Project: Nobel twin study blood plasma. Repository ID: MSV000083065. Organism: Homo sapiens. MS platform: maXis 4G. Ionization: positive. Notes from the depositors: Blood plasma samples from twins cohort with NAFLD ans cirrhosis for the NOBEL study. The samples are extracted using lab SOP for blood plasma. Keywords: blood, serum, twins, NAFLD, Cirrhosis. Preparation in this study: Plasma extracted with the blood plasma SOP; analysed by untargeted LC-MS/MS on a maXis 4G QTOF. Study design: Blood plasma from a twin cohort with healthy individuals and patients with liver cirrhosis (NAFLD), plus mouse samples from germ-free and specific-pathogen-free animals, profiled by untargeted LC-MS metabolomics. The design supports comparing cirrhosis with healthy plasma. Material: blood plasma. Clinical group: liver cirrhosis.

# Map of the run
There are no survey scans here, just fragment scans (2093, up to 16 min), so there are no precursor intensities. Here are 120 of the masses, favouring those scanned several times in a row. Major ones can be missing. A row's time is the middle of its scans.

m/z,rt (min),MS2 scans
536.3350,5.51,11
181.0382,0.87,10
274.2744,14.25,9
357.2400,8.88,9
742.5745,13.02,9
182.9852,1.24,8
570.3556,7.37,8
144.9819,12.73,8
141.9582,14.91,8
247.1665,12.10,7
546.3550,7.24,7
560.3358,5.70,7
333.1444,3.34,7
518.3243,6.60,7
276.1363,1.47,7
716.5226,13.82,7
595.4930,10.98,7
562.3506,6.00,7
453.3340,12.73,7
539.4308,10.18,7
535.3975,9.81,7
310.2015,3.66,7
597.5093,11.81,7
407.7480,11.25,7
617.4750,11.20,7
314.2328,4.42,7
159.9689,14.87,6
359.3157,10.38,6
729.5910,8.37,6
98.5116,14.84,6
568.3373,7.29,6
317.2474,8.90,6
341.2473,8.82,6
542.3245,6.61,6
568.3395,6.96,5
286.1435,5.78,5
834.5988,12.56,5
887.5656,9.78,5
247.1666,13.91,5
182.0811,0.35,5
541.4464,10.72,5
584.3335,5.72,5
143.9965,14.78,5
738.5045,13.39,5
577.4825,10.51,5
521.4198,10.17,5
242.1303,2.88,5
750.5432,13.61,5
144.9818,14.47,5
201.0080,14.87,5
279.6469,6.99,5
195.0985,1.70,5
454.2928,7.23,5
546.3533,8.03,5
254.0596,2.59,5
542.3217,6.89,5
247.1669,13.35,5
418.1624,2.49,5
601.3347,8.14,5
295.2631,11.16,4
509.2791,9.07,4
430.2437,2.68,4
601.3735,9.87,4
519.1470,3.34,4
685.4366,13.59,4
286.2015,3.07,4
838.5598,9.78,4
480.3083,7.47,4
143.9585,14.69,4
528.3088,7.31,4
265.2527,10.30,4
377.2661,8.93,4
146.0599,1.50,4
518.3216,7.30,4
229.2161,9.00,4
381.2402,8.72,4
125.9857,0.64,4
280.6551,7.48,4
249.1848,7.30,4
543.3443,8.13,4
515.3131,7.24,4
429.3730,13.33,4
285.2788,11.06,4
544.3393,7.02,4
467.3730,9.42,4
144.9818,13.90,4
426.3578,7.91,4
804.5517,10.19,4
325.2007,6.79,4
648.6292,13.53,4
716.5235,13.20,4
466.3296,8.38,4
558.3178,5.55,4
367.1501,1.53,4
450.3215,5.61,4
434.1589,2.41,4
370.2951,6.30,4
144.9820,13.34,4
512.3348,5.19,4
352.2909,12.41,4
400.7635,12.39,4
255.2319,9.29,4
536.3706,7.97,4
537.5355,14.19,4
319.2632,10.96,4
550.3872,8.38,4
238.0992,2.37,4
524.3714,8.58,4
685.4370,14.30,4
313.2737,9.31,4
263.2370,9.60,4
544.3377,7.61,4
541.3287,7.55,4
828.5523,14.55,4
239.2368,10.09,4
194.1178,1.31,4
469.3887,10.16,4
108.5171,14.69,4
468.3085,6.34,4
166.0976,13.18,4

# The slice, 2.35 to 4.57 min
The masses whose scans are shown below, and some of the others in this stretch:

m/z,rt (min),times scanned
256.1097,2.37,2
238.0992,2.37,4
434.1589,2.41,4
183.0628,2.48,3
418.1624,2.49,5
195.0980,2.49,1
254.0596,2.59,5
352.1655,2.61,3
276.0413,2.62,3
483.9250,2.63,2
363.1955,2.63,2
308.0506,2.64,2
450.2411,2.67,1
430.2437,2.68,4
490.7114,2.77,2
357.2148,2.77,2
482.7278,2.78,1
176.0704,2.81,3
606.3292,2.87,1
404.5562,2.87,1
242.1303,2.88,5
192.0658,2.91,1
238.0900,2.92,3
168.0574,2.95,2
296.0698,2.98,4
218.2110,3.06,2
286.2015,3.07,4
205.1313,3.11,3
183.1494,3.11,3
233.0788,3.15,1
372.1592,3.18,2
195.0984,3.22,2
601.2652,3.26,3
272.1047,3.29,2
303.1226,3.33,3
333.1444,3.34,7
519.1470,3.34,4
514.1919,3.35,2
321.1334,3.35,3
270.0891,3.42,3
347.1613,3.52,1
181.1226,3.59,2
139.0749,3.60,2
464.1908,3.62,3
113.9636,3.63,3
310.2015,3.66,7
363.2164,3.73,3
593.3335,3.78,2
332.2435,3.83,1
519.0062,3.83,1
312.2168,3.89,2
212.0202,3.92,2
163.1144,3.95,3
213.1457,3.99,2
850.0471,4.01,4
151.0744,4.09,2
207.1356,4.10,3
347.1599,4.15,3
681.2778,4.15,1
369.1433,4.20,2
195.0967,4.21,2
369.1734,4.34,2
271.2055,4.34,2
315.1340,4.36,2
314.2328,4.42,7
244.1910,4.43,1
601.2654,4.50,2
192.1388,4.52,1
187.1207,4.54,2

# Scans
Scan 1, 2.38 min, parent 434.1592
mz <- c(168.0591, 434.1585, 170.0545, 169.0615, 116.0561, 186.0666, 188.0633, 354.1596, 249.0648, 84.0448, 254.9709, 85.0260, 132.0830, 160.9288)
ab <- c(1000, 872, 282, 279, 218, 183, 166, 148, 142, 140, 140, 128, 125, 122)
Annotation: Best ion formula, uncertain: C19H29ClNO8+. A better scan would help confirm this.

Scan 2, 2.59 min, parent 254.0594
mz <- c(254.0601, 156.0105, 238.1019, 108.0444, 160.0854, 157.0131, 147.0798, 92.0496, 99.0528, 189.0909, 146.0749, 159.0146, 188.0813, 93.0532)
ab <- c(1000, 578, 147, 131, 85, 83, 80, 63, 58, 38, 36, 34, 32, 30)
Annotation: Ion C10H12N3O3S+, likely [M+H]+ of C10H11N3O3S; structure open. (p = 1.00).
Peak formulas, by exact mass:
- 254.0601 C10H12N3O3S+ precursor
- 188.0813 C10H10N3O+
- 156.0105 C6H6NO2S+
- 147.0798 C8H9N3+•
- 108.0444 C6H6NO+
- 92.0496 C6H6N+

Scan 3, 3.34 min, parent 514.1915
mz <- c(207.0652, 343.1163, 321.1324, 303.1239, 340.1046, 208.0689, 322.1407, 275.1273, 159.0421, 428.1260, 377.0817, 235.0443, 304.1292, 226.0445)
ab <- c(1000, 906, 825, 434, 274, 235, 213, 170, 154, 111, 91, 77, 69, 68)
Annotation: Ion formula C23H32NO12+; adduct and structure open. (p = 1.00).
Peak formulas, by exact mass:
- 322.1407 C17H22O6+•
- 321.1324 C17H21O6+
- 303.1239 C20H17NO2+•
- 275.1273 C16H19O4+
- 235.0443 C8H11O8+
- 207.0652 C11H11O4+

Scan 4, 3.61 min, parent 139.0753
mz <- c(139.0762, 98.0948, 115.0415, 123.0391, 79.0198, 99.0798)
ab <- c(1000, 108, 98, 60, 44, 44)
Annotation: Ion C8H11O2+, likely [M+H]+ of C8H10O2; structure open.

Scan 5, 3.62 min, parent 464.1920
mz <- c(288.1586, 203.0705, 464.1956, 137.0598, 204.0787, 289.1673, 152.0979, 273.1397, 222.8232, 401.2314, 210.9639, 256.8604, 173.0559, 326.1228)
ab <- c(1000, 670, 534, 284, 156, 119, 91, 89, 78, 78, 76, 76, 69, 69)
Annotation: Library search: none. No formula scored well. Precursor loses C6H8O6 to 288.1586. Low-mass fragments fit 173.0559 C6H9N2O4+, 137.0598 C8H9O2+.

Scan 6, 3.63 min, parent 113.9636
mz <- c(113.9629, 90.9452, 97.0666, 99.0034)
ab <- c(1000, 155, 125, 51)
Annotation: Probably not a sample metabolite as such: iron adduct ion, FeC2H4NO+. A better scan would help confirm this. (p = 0.94)

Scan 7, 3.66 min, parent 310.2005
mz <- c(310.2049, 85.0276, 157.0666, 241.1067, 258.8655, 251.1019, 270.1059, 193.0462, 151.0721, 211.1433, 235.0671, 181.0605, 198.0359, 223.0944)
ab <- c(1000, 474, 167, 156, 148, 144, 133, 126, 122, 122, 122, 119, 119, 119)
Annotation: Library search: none. No formula scored well.

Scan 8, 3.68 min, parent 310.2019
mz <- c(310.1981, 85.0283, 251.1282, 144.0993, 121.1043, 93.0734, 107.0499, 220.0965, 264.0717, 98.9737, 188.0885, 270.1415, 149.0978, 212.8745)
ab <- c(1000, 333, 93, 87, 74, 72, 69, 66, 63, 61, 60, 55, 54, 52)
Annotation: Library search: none. No formula scored well. Precursor loses C3H9N to 251.1282. Low-mass fragments fit 85.0283 C4H5O2+.

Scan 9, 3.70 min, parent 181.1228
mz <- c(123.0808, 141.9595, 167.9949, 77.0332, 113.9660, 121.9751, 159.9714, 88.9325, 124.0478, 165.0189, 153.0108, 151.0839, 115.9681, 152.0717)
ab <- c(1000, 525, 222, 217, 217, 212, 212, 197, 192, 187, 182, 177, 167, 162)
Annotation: Best ion formula, uncertain: C11H17O2+. A better scan would help confirm this. Much of the strong signal is not assigned to this ion.

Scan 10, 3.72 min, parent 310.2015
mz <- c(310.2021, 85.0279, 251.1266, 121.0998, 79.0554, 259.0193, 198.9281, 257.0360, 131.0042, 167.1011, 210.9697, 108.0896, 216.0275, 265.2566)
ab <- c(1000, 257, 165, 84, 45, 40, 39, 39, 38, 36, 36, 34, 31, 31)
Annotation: Ion formula C17H28NO4+; adduct and structure open.

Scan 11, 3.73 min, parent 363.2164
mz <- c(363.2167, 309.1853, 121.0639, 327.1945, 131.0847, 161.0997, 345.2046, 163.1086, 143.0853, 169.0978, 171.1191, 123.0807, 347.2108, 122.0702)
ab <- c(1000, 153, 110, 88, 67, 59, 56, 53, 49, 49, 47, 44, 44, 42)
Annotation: Ion formula C21H31O5+; adduct and structure open.

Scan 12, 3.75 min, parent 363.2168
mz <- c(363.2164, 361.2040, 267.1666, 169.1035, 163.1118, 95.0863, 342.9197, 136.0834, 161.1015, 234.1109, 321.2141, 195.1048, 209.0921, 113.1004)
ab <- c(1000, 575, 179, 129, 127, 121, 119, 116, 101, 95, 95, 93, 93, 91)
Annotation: Ion formula C21H31O5+; adduct and structure open. A better scan would help confirm this.

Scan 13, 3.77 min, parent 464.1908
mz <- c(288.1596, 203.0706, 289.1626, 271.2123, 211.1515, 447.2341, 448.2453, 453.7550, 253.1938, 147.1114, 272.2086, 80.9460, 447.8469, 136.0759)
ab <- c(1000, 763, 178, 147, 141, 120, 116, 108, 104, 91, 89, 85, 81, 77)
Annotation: Best ion formula, uncertain: C23H30NO9+. (p = 0.80).
Peak formulas, by exact mass:
- 288.1596 C17H22NO3+
- 253.1938 C19H25+
- 203.0706 C12H11O3+
- 136.0759 C8H10NO+

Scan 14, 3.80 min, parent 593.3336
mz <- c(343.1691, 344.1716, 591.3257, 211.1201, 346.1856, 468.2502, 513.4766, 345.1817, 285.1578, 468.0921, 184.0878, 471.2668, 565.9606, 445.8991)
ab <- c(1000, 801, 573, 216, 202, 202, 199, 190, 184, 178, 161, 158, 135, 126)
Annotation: Best ion formula, uncertain: C33H45N4O6+. (p = 0.66). Likely class: Tetrapyrroles and derivatives.
Peak formulas, by exact mass:
- 346.1856 C14H26N4O6+•
- 345.1817 C19H25N2O4+
- 344.1716 C19H24N2O4+•
- 343.1691 C24H23O2+
- 285.1578 C14H23NO5+•
- 211.1201 C11H17NO3+•
- 184.0878 C13H12O+•
Possible structures for C33H44N4O6 [M+H]+ (probability):
- Urobilinogen, CCC1=C(C)C(Cc2[nH]c(Cc3[nH]c(CC4NC(=O)C(C)=C4CC)c(C)c3CCC(=O)O)c(CCC(=O)O)c2C)NC1=O: 0.46
- none of these: 0.54

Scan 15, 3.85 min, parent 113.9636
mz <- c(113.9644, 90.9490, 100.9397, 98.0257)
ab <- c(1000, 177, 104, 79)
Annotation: Probably not a sample metabolite as such: iron adduct ion, FeC2H4NO+. A better scan would help confirm this. (p = 0.94)

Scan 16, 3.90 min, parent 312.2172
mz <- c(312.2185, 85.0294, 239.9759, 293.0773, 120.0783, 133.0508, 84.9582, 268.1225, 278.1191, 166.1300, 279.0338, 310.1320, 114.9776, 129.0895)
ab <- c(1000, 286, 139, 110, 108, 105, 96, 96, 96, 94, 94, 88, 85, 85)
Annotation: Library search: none. No formula scored well. Low-mass fragments fit 133.0508 C6H5N4+.

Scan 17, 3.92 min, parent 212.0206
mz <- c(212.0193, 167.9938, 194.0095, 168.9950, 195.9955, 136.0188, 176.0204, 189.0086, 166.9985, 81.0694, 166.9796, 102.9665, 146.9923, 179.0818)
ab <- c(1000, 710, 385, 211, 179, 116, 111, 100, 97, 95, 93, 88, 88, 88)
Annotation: [M+H]+ of C9H9NOS2; best candidate, uncertain: 2-(1,3-benzothiazol-2-ylsulfanyl)ethanol, OCCSc1nc2ccccc2s1. A better scan would help confirm this. (p = 0.66).
Peak formulas, by exact mass:
- 212.0193 C9H10NOS2+ precursor
- 194.0095 C9H8NS2+
- 167.9938 C7H6NS2+
- 166.9985 C8H7S2+
- 146.9923 C5H7OS2+
- 102.9665 C3H3S2+
- 81.0694 C6H9+
Possible structures for C9H9NOS2 [M+H]+ (probability):
- 2-(1,3-benzothiazol-2-ylsulfanyl)ethanol, OCCSc1nc2ccccc2s1: 0.66
- 1-(1,3-benzothiazol-2-ylsulfanyl)ethanol, CC(O)Sc1nc2ccccc2s1: 0.03
- 2-(2,1-benzothiazol-3-ylsulfanyl)ethanol, OCCSc1snc2ccccc12: 0.03
- none of these: 0.28

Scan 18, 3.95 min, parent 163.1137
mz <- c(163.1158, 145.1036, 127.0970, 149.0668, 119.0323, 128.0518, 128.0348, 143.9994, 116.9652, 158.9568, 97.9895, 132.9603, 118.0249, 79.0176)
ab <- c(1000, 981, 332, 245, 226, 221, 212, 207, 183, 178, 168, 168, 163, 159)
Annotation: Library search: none. No formula scored well. Precursor loses H2O to 145.1036.

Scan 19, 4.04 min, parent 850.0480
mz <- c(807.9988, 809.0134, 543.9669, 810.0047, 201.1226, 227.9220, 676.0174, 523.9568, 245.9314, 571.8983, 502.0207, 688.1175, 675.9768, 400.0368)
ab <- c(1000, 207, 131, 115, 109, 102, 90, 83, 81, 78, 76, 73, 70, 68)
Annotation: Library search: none. No formula scored well. Precursor loses C3H6 to 807.9988.

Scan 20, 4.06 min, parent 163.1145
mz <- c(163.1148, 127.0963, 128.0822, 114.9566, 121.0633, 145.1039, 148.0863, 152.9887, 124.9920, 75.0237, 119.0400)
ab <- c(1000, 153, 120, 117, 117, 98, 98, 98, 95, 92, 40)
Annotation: Best ion formula, uncertain: C8H19OS+. A better scan would help confirm this.

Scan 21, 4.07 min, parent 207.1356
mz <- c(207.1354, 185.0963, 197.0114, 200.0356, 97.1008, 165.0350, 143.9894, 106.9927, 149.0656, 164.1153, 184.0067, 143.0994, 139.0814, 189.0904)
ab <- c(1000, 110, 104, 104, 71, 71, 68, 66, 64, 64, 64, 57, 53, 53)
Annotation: Best ion formula, uncertain: C11H20NaO2+. This ion alone may not settle the call.

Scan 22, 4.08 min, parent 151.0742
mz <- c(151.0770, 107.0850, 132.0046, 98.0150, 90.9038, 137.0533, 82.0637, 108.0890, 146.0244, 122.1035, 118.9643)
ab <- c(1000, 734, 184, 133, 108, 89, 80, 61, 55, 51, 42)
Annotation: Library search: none. No formula scored well. Precursor loses CO2 to 107.0850. Low-mass fragments fit 107.0850 C8H11+.

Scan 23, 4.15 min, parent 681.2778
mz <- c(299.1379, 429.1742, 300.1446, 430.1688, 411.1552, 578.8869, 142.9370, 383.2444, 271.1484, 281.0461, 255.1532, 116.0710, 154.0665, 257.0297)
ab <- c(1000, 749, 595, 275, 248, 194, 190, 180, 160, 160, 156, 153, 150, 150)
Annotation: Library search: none. No formula scored well. Low-mass fragments fit 116.0710 C5H10NO2+.

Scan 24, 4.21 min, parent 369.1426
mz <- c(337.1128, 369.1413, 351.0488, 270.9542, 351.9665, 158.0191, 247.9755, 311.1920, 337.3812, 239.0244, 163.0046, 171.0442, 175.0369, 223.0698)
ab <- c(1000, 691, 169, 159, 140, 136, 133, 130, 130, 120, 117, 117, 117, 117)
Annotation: Best ion formula, uncertain: C18H22N2NaO5+. This ion alone may not settle the call.

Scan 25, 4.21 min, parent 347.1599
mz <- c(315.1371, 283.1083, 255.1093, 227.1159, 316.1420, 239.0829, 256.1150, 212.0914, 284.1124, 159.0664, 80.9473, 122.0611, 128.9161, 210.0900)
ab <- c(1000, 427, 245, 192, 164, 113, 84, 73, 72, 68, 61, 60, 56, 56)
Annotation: Best ion formula, uncertain: C18H23N2O5+. A better scan would help confirm this. Much of the strong signal is not assigned to this ion.

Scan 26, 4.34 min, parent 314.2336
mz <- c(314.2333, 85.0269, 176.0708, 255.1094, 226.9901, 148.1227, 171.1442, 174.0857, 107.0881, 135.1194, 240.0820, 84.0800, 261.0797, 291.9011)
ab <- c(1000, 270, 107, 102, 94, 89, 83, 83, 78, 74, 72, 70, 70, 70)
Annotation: Best ion formula, uncertain: C17H32NO4+. A better scan would help confirm this.

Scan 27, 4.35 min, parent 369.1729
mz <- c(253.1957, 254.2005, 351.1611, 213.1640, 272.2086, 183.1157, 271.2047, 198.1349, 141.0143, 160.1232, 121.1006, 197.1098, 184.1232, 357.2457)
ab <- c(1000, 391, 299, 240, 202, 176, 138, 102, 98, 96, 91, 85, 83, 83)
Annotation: Ion formula C19H29O5S+; adduct and structure open. Much of the strong signal is not assigned to this ion.

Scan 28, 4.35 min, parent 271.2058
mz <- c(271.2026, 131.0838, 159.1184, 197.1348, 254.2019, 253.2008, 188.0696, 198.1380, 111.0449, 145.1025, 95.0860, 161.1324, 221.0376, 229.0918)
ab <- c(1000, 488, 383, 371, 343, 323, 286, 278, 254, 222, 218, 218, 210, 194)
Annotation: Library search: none. No formula scored well. Low-mass fragments fit 161.1324 C12H17+, 95.0860 C7H11+.

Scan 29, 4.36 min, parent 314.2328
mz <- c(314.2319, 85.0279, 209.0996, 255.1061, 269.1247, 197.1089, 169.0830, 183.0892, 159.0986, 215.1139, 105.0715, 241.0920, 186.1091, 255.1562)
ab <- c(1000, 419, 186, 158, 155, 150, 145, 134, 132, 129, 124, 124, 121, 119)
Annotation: Best ion formula, uncertain: C17H32NO4+.

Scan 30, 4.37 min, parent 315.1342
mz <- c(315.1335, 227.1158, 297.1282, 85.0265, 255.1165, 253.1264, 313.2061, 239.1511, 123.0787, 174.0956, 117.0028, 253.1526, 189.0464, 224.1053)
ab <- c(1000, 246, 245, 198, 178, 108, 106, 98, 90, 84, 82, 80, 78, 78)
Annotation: Best ion formula, uncertain: C17H19N2O4+.

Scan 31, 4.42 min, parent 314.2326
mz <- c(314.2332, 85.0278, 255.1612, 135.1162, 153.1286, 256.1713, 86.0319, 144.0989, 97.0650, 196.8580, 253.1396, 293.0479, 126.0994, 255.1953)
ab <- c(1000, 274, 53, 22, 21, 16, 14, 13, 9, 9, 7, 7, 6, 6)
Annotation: Ion formula C17H32NO4+; adduct and structure open. A better scan would help confirm this. (p = 0.97).
Peak formulas, by exact mass:
- 314.2332 C17H32NO4+ precursor
- 135.1162 C10H15+
- 85.0278 C4H5O2+

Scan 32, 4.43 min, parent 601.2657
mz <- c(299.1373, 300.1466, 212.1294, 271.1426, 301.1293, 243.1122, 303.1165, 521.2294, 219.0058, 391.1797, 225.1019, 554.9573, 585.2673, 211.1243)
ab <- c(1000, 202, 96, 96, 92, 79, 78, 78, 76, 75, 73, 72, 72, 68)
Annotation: Best ion formula, uncertain: C33H37N4O7+.

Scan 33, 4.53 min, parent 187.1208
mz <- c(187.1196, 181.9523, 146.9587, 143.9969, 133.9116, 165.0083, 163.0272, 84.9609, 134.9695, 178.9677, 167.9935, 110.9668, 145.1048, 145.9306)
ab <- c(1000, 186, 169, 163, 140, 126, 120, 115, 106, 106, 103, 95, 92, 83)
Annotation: Ion formula C10H16N2Na+; adduct and structure open. This ion alone may not settle the call. Much of the strong signal is not assigned to this ion.

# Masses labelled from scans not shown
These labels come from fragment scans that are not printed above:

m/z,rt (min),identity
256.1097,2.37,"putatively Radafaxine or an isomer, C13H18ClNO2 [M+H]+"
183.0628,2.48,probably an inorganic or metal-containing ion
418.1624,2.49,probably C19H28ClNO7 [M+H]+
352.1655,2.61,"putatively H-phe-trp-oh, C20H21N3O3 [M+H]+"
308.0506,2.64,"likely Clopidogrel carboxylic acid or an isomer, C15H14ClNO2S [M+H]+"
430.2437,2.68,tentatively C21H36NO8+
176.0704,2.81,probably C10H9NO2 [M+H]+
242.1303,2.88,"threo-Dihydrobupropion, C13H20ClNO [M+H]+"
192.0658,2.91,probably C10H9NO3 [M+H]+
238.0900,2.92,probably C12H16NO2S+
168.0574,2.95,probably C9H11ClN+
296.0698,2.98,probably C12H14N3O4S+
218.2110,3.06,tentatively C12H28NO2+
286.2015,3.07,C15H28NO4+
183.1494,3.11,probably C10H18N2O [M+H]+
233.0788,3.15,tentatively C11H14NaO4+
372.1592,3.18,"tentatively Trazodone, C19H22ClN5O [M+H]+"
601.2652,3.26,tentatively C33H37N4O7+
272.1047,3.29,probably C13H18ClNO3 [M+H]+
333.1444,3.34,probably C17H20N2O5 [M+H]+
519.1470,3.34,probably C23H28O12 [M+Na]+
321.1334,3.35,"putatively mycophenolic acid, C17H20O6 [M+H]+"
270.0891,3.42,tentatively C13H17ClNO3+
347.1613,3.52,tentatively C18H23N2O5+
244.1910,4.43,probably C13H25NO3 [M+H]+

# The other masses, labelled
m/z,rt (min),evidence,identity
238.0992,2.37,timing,probably [M+H-H2O]+ of the molecule that gives 256.1097 (putatively Radafaxine or an isomer)
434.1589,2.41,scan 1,tentatively C19H29ClNO8+
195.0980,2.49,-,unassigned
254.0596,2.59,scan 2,probably C10H11N3O3S [M+H]+
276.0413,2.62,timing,probably [M+Na]+ of the molecule that gives 254.0596 (C10H11N3O3S)
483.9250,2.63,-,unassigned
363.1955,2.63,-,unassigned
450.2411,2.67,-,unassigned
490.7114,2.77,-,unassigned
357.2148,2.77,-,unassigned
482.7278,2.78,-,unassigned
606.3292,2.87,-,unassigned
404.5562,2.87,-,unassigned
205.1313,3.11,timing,probably [M+Na]+ of the molecule that gives 183.1494 (C10H18N2O)
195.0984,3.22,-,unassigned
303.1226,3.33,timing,probably [M+H-H2O]+ of the molecule that gives 321.1334 (putatively mycophenolic acid)
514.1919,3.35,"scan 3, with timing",probably [M+NH4]+ of the molecule that gives 519.1470 (C23H28O12)
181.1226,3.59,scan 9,tentatively C11H17O2+ (the spectrum may be mixed)
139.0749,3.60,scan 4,probably C8H10O2 [M+H]+
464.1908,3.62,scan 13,tentatively C23H30NO9+
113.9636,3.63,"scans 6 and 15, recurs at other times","probably an iron adduct ion (perhaps background, or a peak's tail)"
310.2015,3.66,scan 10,probably C17H28NO4+
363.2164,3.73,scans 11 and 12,probably C21H31O5+
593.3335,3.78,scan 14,tentatively C33H45N4O6+
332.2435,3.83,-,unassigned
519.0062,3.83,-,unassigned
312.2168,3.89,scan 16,unassigned
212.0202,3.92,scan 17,"tentatively 2-(1,3-benzothiazol-2-ylsulfanyl)ethanol, C9H9NOS2 [M+H]+, usually a lab contaminant"
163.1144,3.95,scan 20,tentatively C8H19OS+
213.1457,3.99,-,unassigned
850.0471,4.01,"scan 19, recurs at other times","unassigned (perhaps background, or a peak's tail)"
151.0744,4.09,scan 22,unassigned
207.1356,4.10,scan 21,tentatively C11H20NaO2+
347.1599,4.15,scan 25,tentatively C18H23N2O5+ (the spectrum may be mixed)
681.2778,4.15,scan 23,unassigned
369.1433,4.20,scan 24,tentatively C18H22N2NaO5+
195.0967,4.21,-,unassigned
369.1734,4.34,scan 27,probably C19H29O5S+ (the spectrum may be mixed)
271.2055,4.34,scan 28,unassigned
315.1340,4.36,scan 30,tentatively C17H19N2O4+
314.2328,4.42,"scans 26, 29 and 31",tentatively C17H32NO4+
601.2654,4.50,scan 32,tentatively C33H37N4O7+
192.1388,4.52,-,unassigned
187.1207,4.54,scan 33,probably C10H16N2Na+ (the spectrum may be mixed)

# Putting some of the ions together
- At 2.37 min, 2 masses probably come from one molecule, putatively Radafaxine or an isomer (C13H18ClNO2): 256.1097 [M+H]+ and 238.0992 [M+H-H2O]+.
- At 2.59 min, 2 masses probably come from one molecule, C10H11N3O3S: 254.0596 [M+H]+ and 276.0413 [M+Na]+.
- At 3.11 min, 2 masses probably come from one molecule, C10H18N2O: 183.1494 [M+H]+ and 205.1313 [M+Na]+.
- At 3.34 min, 2 masses probably come from one molecule, C23H28O12: 519.1470 [M+Na]+ and 514.1919 [M+NH4]+.
- At 3.35 min, 2 masses probably come from one molecule, putatively mycophenolic acid (C17H20O6): 321.1334 [M+H]+ and 303.1226 [M+H-H2O]+.